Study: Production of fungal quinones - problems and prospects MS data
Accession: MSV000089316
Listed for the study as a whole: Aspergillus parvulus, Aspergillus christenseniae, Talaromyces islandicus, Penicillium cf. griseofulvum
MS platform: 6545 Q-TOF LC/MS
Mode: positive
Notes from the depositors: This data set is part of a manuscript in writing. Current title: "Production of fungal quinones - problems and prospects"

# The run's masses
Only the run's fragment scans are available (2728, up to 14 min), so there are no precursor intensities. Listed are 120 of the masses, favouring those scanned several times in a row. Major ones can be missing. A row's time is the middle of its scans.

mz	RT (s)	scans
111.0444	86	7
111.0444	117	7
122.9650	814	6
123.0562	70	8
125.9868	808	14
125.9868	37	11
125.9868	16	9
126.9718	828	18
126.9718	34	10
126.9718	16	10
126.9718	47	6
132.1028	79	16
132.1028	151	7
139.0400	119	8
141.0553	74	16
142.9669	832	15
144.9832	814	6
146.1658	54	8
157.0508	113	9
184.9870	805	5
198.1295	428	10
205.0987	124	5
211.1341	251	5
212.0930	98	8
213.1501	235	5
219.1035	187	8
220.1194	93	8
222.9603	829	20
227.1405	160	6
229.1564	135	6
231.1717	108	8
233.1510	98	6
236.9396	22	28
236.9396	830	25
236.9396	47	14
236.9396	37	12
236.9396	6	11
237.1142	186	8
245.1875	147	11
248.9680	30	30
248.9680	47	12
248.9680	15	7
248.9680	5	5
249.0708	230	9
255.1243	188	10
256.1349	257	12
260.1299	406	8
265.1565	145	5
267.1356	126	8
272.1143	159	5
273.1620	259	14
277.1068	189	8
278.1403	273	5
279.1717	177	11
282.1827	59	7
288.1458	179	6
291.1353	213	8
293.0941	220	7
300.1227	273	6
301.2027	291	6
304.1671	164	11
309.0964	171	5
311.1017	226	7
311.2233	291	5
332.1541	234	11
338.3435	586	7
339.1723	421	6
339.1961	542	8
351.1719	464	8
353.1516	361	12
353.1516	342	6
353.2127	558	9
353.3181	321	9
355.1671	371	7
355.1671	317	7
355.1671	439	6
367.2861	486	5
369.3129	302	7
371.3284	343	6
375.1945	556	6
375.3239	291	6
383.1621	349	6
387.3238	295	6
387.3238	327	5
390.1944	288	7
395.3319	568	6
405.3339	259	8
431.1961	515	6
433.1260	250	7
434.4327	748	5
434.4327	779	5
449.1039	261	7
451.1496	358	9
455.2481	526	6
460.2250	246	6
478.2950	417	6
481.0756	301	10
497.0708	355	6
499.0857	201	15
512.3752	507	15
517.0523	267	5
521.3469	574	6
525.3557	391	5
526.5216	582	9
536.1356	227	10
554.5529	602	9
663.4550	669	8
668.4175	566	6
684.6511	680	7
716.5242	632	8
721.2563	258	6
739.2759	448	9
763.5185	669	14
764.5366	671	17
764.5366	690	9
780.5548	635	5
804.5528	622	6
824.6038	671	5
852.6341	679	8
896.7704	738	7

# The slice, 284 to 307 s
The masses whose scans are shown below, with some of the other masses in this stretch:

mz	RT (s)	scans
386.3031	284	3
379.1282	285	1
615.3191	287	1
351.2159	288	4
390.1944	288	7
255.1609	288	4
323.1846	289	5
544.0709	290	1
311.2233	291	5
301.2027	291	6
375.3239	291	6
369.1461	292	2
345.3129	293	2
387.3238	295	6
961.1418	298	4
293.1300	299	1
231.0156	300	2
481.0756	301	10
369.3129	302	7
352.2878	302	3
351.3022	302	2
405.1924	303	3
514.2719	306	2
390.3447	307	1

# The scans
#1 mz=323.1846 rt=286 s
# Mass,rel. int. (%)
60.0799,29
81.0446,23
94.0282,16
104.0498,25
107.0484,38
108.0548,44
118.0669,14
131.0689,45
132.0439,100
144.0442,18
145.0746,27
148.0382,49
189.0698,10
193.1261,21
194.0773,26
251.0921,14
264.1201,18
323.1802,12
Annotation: The ion is C16H28NaO5+. Another ion of the same compound would help confirm this. Much of the strong signal is not assigned to this ion.

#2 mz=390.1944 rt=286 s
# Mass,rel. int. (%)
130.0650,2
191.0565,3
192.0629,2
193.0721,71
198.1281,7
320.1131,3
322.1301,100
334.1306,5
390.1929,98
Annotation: Putatively Roquefortine C (C22H23N5O2, [M+H]+): C=CC(C)(C)C12CC3C(=O)NC(=Cc4cnc[nH]4)C(=O)N3C1Nc1ccccc12 Stereochemistry is not determined. Class: Organoheterocyclic compounds > Indoles and derivatives.
Peak assignments: 390.1929 C22H24N5O2+ precursor; 334.1306 C18H16N5O2+ (loss of C4H8); 322.1301 C17H16N5O2+ (piece *C12CC3C(=O)NC(=Cc4cnc[nH]4)C(=O)N3C1Nc1ccccc12); 320.1131 C17H14N5O2+ (piece *C12CC3C(=O)NC(=Cc4cnc[nH]4)C(=O)N3C1Nc1ccccc12); 198.1281 C14H16N+; 193.0721 C8H9N4O2+; 191.0565 C8H7N4O2+

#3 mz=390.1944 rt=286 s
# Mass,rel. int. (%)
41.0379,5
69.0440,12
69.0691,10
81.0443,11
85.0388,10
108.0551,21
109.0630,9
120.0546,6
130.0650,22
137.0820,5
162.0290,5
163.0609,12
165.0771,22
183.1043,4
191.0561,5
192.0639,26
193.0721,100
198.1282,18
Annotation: [M+H]+, C22H23N5O2, C=CC(C)(C)C12CC3C(=O)NC(=Cc4cnc[nH]4)C(=O)N3C1Nc1ccccc12, Roquefortine C [level 2] Alternative with the same formula: C=CC(C)(C)C12Cc3c(O)nc(Cc4c[nH]cn4)c(=O)n3C1Nc1ccccc12. (Organoheterocyclic compounds > Indoles and derivatives).
Peak assignments: 198.1282 C14H16N+; 193.0721 C8H9N4O2+; 192.0639 C8H8N4O2+•; 191.0561 C8H7N4O2+; 165.0771 C7H9N4O+; 163.0609 C7H7N4O+; 162.0290 C7H4N3O2+; 137.0820 C6H9N4+; 130.0650 C9H8N+; 120.0546 C6H6N3+; 108.0551 C5H6N3+; 85.0388 C3H5N2O+; 81.0443 C4H5N2+; 69.0691 C5H9+; 69.0440 C3H5N2+

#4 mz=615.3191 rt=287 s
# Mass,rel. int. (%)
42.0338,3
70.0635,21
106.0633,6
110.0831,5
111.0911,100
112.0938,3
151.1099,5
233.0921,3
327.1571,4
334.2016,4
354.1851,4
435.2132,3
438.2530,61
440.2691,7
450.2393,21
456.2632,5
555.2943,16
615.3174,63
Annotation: Losses from the precursor: C2H4O2 to 555.2943. Low-mass fragments fit 111.0911 C6H11N2+.

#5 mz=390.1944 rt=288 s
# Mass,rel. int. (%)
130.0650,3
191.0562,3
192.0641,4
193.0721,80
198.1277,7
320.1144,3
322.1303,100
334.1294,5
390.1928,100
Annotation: Putatively Roquefortine C (C22H23N5O2, [M+H]+): C=CC(C)(C)C12CC3C(=O)NC(=Cc4cnc[nH]4)C(=O)N3C1Nc1ccccc12 Regioisomers cannot be ruled out by MS2. (Organoheterocyclic compounds > Indoles and derivatives).
Peak assignments: 390.1928 C22H24N5O2+ precursor; 334.1294 C18H16N5O2+ (loss of C4H8); 322.1303 C17H16N5O2+ (piece *C12CC3C(=O)NC(=Cc4cnc[nH]4)C(=O)N3C1Nc1ccccc12); 320.1144 C17H14N5O2+ (piece *C12CC3C(=O)NC(=Cc4cnc[nH]4)C(=O)N3C1Nc1ccccc12); 198.1277 C14H16N+; 193.0721 C8H9N4O2+; 191.0562 C8H7N4O2+; 130.0650 C9H8N+

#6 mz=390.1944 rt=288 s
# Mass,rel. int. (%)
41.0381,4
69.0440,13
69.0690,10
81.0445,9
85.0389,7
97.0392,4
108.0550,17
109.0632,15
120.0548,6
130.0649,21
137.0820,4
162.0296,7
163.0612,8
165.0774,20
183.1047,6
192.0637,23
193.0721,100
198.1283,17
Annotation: Putatively Roquefortine C (C22H23N5O2, [M+H]+): C=CC(C)(C)C12CC3C(=O)NC(=Cc4cnc[nH]4)C(=O)N3C1Nc1ccccc12 The spectrum does not separate it from C=CC(C)(C)C12Cc3c(O)nc(Cc4c[nH]cn4)c(=O)n3C1Nc1ccccc12. Compound class: Indoles and derivatives.
Peak assignments: 198.1283 C14H16N+; 193.0721 C8H9N4O2+; 192.0637 C8H8N4O2+•; 165.0774 C7H9N4O+; 163.0612 C7H7N4O+; 162.0296 C7H4N3O2+; 137.0820 C6H9N4+; 130.0649 C9H8N+; 120.0548 C6H6N3+; 109.0632 C5H7N3+•; 108.0550 C5H6N3+; 97.0392 C4H5N2O+; 85.0389 C3H5N2O+; 81.0445 C4H5N2+; 69.0690 C5H9+; 69.0440 C3H5N2+

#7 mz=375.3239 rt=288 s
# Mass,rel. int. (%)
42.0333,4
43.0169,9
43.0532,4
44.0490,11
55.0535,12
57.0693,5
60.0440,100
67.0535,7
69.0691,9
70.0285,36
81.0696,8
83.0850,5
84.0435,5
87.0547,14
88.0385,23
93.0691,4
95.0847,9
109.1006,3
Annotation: Ion C20H43N2O4+, likely [M+H]+ of C20H42N2O4; structure open. Confidence 0.93.
Peak assignments: 95.0847 C7H11+; 93.0691 C7H9+; 88.0385 C3H6NO2+; 87.0547 C3H7N2O+; 84.0435 C4H6NO+; 83.0850 C6H11+; 81.0696 C6H9+; 70.0285 C3H4NO+; 69.0691 C5H9+; 67.0535 C5H7+; 60.0440 C2H6NO+; 57.0693 C4H9+; 55.0535 C4H7+; 44.0490 C2H6N+; 43.0169 C2H3O+; 42.0333 C2H4N+

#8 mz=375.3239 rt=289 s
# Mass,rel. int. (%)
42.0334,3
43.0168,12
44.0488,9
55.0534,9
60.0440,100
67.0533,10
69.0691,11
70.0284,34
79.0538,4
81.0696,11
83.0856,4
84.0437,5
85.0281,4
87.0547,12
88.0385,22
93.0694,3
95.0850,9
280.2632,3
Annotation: Ion C20H43N2O4+, likely [M+H]+ of C20H42N2O4; structure open. Confidence 0.93.
Peak assignments: 95.0850 C7H11+; 88.0385 C3H6NO2+; 87.0547 C3H7N2O+; 84.0437 C4H6NO+; 81.0696 C6H9+; 70.0284 C3H4NO+; 69.0691 C5H9+; 67.0533 C5H7+; 60.0440 C2H6NO+; 55.0534 C4H7+; 44.0488 C2H6N+; 43.0168 C2H3O+

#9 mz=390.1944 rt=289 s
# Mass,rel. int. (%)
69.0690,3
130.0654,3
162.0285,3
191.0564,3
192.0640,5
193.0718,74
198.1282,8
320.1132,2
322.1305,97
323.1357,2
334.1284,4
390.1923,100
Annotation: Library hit: Roquefortine C; C22H23N5O2; [M+H]+; C=CC(C)(C)C12CC3C(=O)NC(=Cc4cnc[nH]4)C(=O)N3C1Nc1ccccc12. Compound class: Organoheterocyclic compounds > Indoles and derivatives.
Peak assignments: 390.1923 C22H24N5O2+ precursor; 334.1284 C18H16N5O2+ (loss of C4H8); 322.1305 C17H16N5O2+ (piece *C12CC3C(=O)NC(=Cc4cnc[nH]4)C(=O)N3C1Nc1ccccc12); 320.1132 C17H14N5O2+ (piece *C12CC3C(=O)NC(=Cc4cnc[nH]4)C(=O)N3C1Nc1ccccc12); 198.1282 C14H16N+; 193.0718 C8H9N4O2+; 191.0564 C8H7N4O2+; 162.0285 C7H4N3O2+; 130.0654 C9H8N+

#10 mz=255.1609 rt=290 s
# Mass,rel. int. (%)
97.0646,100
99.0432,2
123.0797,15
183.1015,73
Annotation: Ion C14H23O4+, likely [M+H]+ of C14H22O4; structure open. Confidence 0.83.
Peak assignments: 183.1015 C10H15O3+ (loss of C4H8O); 123.0797 C8H11O+; 97.0646 C6H9O+

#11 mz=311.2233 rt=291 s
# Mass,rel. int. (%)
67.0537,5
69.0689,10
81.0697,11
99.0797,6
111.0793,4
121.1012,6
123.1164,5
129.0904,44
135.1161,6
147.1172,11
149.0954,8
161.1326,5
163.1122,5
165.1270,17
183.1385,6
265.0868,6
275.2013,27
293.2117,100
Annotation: The ion is C18H31O4+. Confidence 0.99.
Peak assignments: 293.2117 C18H29O3+ (loss of H2O); 275.2013 C18H27O2+ (loss of 2 H2O); 165.1270 C11H17O+; 163.1122 C11H15O+; 161.1326 C12H17+; 149.0954 C10H13O+; 147.1172 C11H15+; 135.1161 C10H15+; 129.0904 C7H13O2+; 123.1164 C9H15+; 121.1012 C9H13+; 111.0793 C7H11O+; 99.0797 C6H11O+; 81.0697 C6H9+; 69.0689 C5H9+; 67.0537 C5H7+

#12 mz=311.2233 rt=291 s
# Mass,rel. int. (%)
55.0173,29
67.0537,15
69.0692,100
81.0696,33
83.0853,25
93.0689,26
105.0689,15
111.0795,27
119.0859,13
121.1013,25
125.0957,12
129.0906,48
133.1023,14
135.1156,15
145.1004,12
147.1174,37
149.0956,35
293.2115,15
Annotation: The ion is C18H31O4+. Confidence 1.00.
Peak assignments: 293.2115 C18H29O3+ (loss of H2O); 149.0956 C10H13O+; 145.1004 C11H13+; 135.1156 C10H15+; 129.0906 C7H13O2+; 125.0957 C8H13O+; 121.1013 C9H13+; 119.0859 C9H11+; 111.0795 C7H11O+; 105.0689 C8H9+; 93.0689 C7H9+; 83.0853 C6H11+; 81.0696 C6H9+; 69.0692 C5H9+; 67.0537 C5H7+; 55.0173 C3H3O+

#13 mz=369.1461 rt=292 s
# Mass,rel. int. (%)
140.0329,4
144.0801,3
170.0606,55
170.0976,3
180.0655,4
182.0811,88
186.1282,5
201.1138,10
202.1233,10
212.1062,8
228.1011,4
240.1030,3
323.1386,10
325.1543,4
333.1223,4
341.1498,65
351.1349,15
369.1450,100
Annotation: Ion C20H21N2O5+, likely [M+H]+ of C20H20N2O5; structure open. Confidence 0.97.
Peak assignments: 369.1450 C20H21N2O5+ precursor; 351.1349 C20H19N2O4+ (loss of H2O); 341.1498 C19H21N2O4+ (loss of CO); 333.1223 C20H17N2O3+ (loss of 2 H2O); 325.1543 C19H21N2O3+ (loss of CO2); 323.1386 C19H19N2O3+ (loss of CH2O2); 228.1011 C14H14NO2+; 212.1062 C14H14NO+; 201.1138 C13H15NO+•; 186.1282 C13H16N+; 182.0811 C9H12NO3+; 180.0655 C9H10NO3+; 140.0329 C6H6NO3+

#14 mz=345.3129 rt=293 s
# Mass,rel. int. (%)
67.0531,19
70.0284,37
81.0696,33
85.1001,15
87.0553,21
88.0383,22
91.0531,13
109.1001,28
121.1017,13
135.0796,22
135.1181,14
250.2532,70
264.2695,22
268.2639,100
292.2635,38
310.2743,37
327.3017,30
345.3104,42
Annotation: Tentative composition C19H41N2O3+. Confidence 0.53.
Peak assignments: 345.3104 C19H41N2O3+ precursor; 310.2743 C19H36NO2+ (loss of H2O + NH3); 292.2635 C19H34NO+ (loss of 2 H2O + NH3); 268.2639 C17H34NO+ (loss of C2H7NO2); 250.2532 C17H32N+; 135.0796 C9H11O+; 121.1017 C9H13+; 109.1001 C8H13+; 91.0531 C7H7+; 88.0383 C3H6NO2+; 87.0553 C3H7N2O+; 85.1001 C6H13+; 81.0696 C6H9+; 70.0284 C3H4NO+; 67.0531 C5H7+

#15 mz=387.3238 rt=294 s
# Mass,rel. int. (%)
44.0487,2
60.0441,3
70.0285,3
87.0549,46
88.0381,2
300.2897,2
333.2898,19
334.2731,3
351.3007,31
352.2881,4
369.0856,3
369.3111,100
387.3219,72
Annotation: Ion C21H43N2O4+, likely [M+H]+ of C21H42N2O4; structure open. Confidence 0.95.
Peak assignments: 387.3219 C21H43N2O4+ precursor; 369.3111 C21H41N2O3+ (loss of H2O); 351.3007 C21H39N2O2+ (loss of 2 H2O); 333.2898 C21H37N2O+ (loss of 3 H2O); 87.0549 C3H7N2O+

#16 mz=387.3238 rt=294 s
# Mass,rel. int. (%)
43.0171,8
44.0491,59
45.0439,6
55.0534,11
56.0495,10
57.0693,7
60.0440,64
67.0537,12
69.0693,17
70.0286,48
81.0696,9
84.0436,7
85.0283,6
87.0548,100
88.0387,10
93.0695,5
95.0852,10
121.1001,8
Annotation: Tentative composition C21H43N2O4+. Confidence 0.53.
Peak assignments: 121.1001 C9H13+; 95.0852 C7H11+; 93.0695 C7H9+; 88.0387 C3H6NO2+; 87.0548 C3H7N2O+; 85.0283 C4H5O2+; 84.0436 C4H6NO+; 81.0696 C6H9+; 70.0286 C3H4NO+; 69.0693 C5H9+; 67.0537 C5H7+; 60.0440 C2H6NO+; 57.0693 C4H9+; 56.0495 C3H6N+; 55.0534 C4H7+; 44.0491 C2H6N+; 43.0171 C2H3O+

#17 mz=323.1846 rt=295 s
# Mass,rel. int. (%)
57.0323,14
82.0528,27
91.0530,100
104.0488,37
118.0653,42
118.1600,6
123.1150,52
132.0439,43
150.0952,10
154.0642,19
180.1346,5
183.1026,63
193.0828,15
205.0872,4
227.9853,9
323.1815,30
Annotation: Tentative composition C16H28NaO5+. Another ion of the same compound would help confirm this.

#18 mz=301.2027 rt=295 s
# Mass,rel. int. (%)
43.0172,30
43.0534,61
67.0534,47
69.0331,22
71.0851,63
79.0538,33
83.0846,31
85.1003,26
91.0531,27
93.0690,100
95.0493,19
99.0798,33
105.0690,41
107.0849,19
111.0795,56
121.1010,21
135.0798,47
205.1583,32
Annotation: Ion C16H29O5+, likely [M+H]+ of C16H28O5; structure open. Confidence 0.73.
Peak assignments: 205.1583 C14H21O+; 135.0798 C9H11O+; 121.1010 C9H13+; 111.0795 C7H11O+; 107.0849 C8H11+; 105.0690 C8H9+; 99.0798 C6H11O+; 95.0493 C6H7O+; 93.0690 C7H9+; 91.0531 C7H7+; 85.1003 C6H13+; 83.0846 C6H11+; 79.0538 C6H7+; 71.0851 C5H11+; 69.0331 C4H5O+; 67.0534 C5H7+; 43.0534 C3H7+; 43.0172 C2H3O+

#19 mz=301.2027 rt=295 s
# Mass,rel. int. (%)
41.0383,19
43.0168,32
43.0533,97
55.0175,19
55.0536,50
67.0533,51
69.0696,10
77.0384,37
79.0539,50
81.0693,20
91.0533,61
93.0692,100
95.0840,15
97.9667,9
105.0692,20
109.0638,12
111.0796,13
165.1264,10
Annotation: Ion C16H29O5+, likely [M+H]+ of C16H28O5; structure open. Confidence 0.93.
Peak assignments: 165.1264 C11H17O+; 111.0796 C7H11O+; 109.0638 C7H9O+; 105.0692 C8H9+; 93.0692 C7H9+; 91.0533 C7H7+; 81.0693 C6H9+; 79.0539 C6H7+; 77.0384 C6H5+; 69.0696 C5H9+; 67.0533 C5H7+; 55.0536 C4H7+; 55.0175 C3H3O+; 43.0533 C3H7+; 43.0168 C2H3O+; 41.0383 C3H5+

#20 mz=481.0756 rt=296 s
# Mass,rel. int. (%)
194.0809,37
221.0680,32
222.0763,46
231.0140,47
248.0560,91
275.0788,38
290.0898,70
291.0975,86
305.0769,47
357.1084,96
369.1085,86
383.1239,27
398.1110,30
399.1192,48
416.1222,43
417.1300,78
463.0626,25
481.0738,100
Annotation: Ion C20H21N2O8S2+, likely [M+H]+ of C20H20N2O8S2; structure open. Confidence 0.90.
Possible structures for C20H20N2O8S2 [M+H]+ (probability): 0.06 Gliovirin, COc1ccc(C2SSC34CC56OC5C=CC(O)C6ON3C(=O)C2NC4=O)c(O)c1OC; 0.06 Dithioaspergillazine A, COc1ccc2cc(NC(=O)C34CC5(O)C(C=CC(O)C5ON3)SS4)c(=O)oc2c1OC; 0.88 none of these
Peak assignments: 481.0738 C20H21N2O8S2+ precursor; 463.0626 C20H19N2O7S2+ (loss of H2O); 417.1300 C20H21N2O8+ (loss of S2); 416.1222 C20H20N2O8+•; 399.1192 C20H19N2O7+ (loss of H2OS2); 398.1110 C20H18N2O7+•; 383.1239 C20H19N2O6+ (loss of H2O2S2); 222.0763 C11H12NO4+; 221.0680 C11H11NO4+•; 194.0809 C10H12NO3+

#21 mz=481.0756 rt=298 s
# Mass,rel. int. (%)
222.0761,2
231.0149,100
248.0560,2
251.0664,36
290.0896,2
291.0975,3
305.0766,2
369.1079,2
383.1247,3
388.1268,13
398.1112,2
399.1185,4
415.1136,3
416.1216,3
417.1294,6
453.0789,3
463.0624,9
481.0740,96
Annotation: Ion C20H21N2O8S2+, likely [M+H]+ of C20H20N2O8S2; structure open. Confidence 0.71.
Possible structures for C20H20N2O8S2 [M+H]+ (probability): 0.43 Gliovirin, COc1ccc(C2SSC34CC56OC5C=CC(O)C6ON3C(=O)C2NC4=O)c(O)c1OC; 0.57 none of these
Peak assignments: 481.0740 C20H21N2O8S2+ precursor; 463.0624 C20H19N2O7S2+ (loss of H2O); 417.1294 C20H21N2O8+ (loss of S2); 399.1185 C20H19N2O7+ (loss of H2OS2); 388.1268 C19H20N2O7+•; 231.0149 C9H11O3S2+

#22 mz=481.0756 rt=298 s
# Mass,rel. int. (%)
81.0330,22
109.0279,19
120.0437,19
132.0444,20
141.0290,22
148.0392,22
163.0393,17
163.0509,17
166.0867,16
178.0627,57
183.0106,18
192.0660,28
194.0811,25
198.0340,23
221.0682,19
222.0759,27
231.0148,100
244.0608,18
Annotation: Tentatively Gliovirin, COc1ccc(C2SSC34CC56OC5C=CC(O)C6ON3C(=O)C2NC4=O)c(O)c1OC or a related isomer (C20H20N2O8S2, [M+H]+). Confidence 0.51. Likely class: Phenols.
Possible structures for C20H20N2O8S2 [M+H]+ (probability): 0.41 Gliovirin, COc1ccc(C2SSC34CC56OC5C=CC(O)C6ON3C(=O)C2NC4=O)c(O)c1OC; 0.11 COc1ccc(C2SC3NC(=O)C4(CC56OC5C=CC(O)C6ON4C3=O)S2)c(O)c1OC; 0.48 none of these
Peak assignments: 244.0608 C13H10NO4+; 231.0148 C9H11O3S2+; 222.0759 C11H12NO4+; 221.0682 C11H11NO4+•; 194.0811 C10H12NO3+; 192.0660 C10H10NO3+; 183.0106 C8H7O3S+; 178.0627 C10H10O3+•; 166.0867 C9H12NO2+; 163.0393 C9H7O3+; 148.0392 C8H6NO2+; 141.0290 C5H5N2O3+; 132.0444 C8H6NO+; 120.0437 C7H6NO+; 109.0279 C6H5O2+; 81.0330 C5H5O+

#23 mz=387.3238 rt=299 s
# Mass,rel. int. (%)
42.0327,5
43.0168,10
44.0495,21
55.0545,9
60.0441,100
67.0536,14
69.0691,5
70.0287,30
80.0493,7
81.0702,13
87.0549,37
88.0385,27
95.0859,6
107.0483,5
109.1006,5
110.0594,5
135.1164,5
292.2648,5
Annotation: Tentative composition C21H43N2O4+. Confidence 0.53.
Peak assignments: 135.1164 C10H15+; 110.0594 C6H8NO+; 109.1006 C8H13+; 107.0483 C7H7O+; 95.0859 C7H11+; 88.0385 C3H6NO2+; 87.0549 C3H7N2O+; 81.0702 C6H9+; 80.0493 C5H6N+; 70.0287 C3H4NO+; 69.0691 C5H9+; 67.0536 C5H7+; 60.0441 C2H6NO+; 55.0545 C4H7+; 44.0495 C2H6N+; 43.0168 C2H3O+

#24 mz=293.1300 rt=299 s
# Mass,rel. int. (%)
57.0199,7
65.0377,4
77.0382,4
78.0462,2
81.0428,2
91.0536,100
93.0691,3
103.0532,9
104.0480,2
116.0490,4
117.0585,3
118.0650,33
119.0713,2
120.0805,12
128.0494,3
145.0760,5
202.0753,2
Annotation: Ion C18H17N2O2+, likely [M+H]+ of C18H16N2O2; structure open. Confidence 0.72.
Possible structures for C18H16N2O2 [M+H]+ (probability): 0.55 3-benzyl-6-(phenylmethylidene)piperazine-2,5-dione, O=C1NC(Cc2ccccc2)C(=O)NC1=Cc1ccccc1; 0.45 none of these
Peak assignments: 145.0760 C9H9N2+; 120.0805 C8H10N+; 118.0650 C8H8N+; 116.0490 C8H6N+; 103.0532 C8H7+; 91.0536 C7H7+

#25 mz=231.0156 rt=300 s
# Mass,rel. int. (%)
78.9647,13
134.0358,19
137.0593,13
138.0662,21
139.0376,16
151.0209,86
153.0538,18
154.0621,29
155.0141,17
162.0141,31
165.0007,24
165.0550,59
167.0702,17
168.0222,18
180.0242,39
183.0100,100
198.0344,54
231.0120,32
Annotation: Losses from the precursor: CH4S to 183.0100. Candidate ion formulas, none certain: C9H11O3S2+, score 0.82. Top candidate: [M+H]+ of C9H10O3S2. Assuming C9H11O3S2+: assigned product ions: 183.0100 C8H7O3S+, 167.0702 C9H11O3+, 165.0550 C9H9O3+, 165.0007 C8H5O2S+, 153.0538 C8H9O3+, 151.0209 C8H7OS+, 139.0376 C7H7O3+, 137.0593 C8H9O2+.

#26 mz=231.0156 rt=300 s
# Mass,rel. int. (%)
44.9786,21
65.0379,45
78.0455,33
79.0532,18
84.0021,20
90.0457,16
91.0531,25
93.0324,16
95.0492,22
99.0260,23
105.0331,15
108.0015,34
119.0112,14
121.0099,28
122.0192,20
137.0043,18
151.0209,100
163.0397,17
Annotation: Tentative composition C9H11O3S2+. Confidence 0.55.
Possible structures for C9H10O3S2 [M+H]+ (probability): 0.16 2-(methylsulfonylmethyl)benzenecarbothioic S-acid, CS(=O)(=O)Cc1ccccc1C(=O)S; 0.04 2-methylsulfanyl-3-methylsulfonylbenzaldehyde, CSc1c(C=O)cccc1S(C)(=O)=O; 0.80 none of these
Peak assignments: 151.0209 C8H7OS+ (loss of CH4O2S); 137.0043 C7H5OS+ (loss of C2H6O2S); 121.0099 C7H5S+; 108.0015 C6H4S+•; 105.0331 C7H5O+; 99.0260 C5H7S+; 95.0492 C6H7O+; 93.0324 C6H5O+; 91.0531 C7H7+; 90.0457 C7H6+•; 79.0532 C6H7+; 78.0455 C6H6+•; 65.0379 C5H5+; 44.9786 CHS+

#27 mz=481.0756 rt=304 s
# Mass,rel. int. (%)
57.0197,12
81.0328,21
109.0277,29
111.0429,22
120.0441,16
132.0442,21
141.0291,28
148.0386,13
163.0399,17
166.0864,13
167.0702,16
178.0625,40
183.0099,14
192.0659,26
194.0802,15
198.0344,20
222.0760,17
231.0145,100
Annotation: Tentatively Gliovirin, COc1ccc(C2SSC34CC56OC5C=CC(O)C6ON3C(=O)C2NC4=O)c(O)c1OC or a related isomer (C20H20N2O8S2, [M+H]+). Confidence 0.51. Likely class: Phenols.
Possible structures for C20H20N2O8S2 [M+H]+ (probability): 0.41 Gliovirin, COc1ccc(C2SSC34CC56OC5C=CC(O)C6ON3C(=O)C2NC4=O)c(O)c1OC; 0.11 COc1ccc(C2SC3NC(=O)C4(CC56OC5C=CC(O)C6ON4C3=O)S2)c(O)c1OC; 0.48 none of these
Peak assignments: 231.0145 C9H11O3S2+; 222.0760 C11H12NO4+; 194.0802 C10H12NO3+; 192.0659 C10H10NO3+; 183.0099 C8H7O3S+; 178.0625 C10H10O3+•; 167.0702 C9H11O3+; 166.0864 C9H12NO2+; 148.0386 C8H6NO2+; 141.0291 C5H5N2O3+; 132.0442 C8H6NO+; 120.0441 C7H6NO+; 111.0429 C6H7O2+; 109.0277 C6H5O2+; 81.0328 C5H5O+

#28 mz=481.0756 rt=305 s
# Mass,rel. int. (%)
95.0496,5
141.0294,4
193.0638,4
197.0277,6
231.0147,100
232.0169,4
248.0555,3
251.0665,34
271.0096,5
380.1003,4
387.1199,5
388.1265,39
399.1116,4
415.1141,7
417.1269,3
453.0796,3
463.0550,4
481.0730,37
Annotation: Tentative composition C20H21N2O8S2+. Confidence 0.72.
Possible structures for C20H20N2O8S2 [M+H]+ (probability): 0.43 Gliovirin, COc1ccc(C2SSC34CC56OC5C=CC(O)C6ON3C(=O)C2NC4=O)c(O)c1OC; 0.57 none of these
Peak assignments: 481.0730 C20H21N2O8S2+ precursor; 415.1141 C20H19N2O8+ (loss of H2S2); 388.1265 C19H20N2O7+•; 387.1199 C19H19N2O7+ (loss of CH2OS2); 271.0096 C11H11O4S2+; 231.0147 C9H11O3S2+; 197.0277 C5H9O8+; 95.0496 C6H7O+

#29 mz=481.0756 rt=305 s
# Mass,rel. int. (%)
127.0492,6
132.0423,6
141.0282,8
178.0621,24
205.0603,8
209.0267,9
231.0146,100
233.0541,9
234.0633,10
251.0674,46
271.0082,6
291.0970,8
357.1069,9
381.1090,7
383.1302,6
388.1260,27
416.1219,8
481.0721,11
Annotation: Tentative composition C20H21N2O8S2+. Confidence 0.72.
Possible structures for C20H20N2O8S2 [M+H]+ (probability): 0.43 Gliovirin, COc1ccc(C2SSC34CC56OC5C=CC(O)C6ON3C(=O)C2NC4=O)c(O)c1OC; 0.57 none of these
Peak assignments: 481.0721 C20H21N2O8S2+ precursor; 388.1260 C19H20N2O7+•; 271.0082 C11H11O4S2+; 251.0674 C12H15N2S2+; 234.0633 C11H10N2O4+•; 233.0541 C11H9N2O4+; 231.0146 C9H11O3S2+; 209.0267 C10H9O3S+; 205.0603 C10H9N2O3+; 178.0621 C10H10O3+•; 141.0282 C5H5N2O3+; 127.0492 C5H7N2O2+

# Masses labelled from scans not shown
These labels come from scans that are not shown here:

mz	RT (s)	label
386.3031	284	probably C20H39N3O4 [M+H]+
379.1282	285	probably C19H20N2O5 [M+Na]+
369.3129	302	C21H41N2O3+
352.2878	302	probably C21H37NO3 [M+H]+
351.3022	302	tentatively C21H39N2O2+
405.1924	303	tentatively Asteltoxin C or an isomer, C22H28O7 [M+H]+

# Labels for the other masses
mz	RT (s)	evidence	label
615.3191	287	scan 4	unknown
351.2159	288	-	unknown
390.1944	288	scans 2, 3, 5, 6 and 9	putatively Roquefortine C, C22H23N5O2 [M+H]+
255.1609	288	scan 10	probably C14H22O4 [M+H]+
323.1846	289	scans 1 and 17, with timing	probably [M+Na]+ of the molecule that gives 301.2027 (C16H28O5)
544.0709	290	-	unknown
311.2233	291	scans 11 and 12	C18H31O4+
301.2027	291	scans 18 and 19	probably C16H28O5 [M+H]+
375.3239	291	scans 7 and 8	probably C20H42N2O4 [M+H]+
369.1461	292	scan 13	probably C20H20N2O5 [M+H]+
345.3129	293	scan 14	tentatively C19H41N2O3+
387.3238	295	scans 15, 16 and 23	probably C21H42N2O4 [M+H]+
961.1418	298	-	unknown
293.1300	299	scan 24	probably C18H16N2O2 [M+H]+
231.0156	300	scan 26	tentatively C9H11O3S2+
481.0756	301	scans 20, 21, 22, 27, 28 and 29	tentatively Gliovirin or an isomer, C20H20N2O8S2 [M+H]+
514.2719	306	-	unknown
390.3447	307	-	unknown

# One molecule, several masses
- At 291 s, 2 masses probably come from one molecule, C16H28O5: 301.2027 [M+H]+ and 323.1846 [M+Na]+.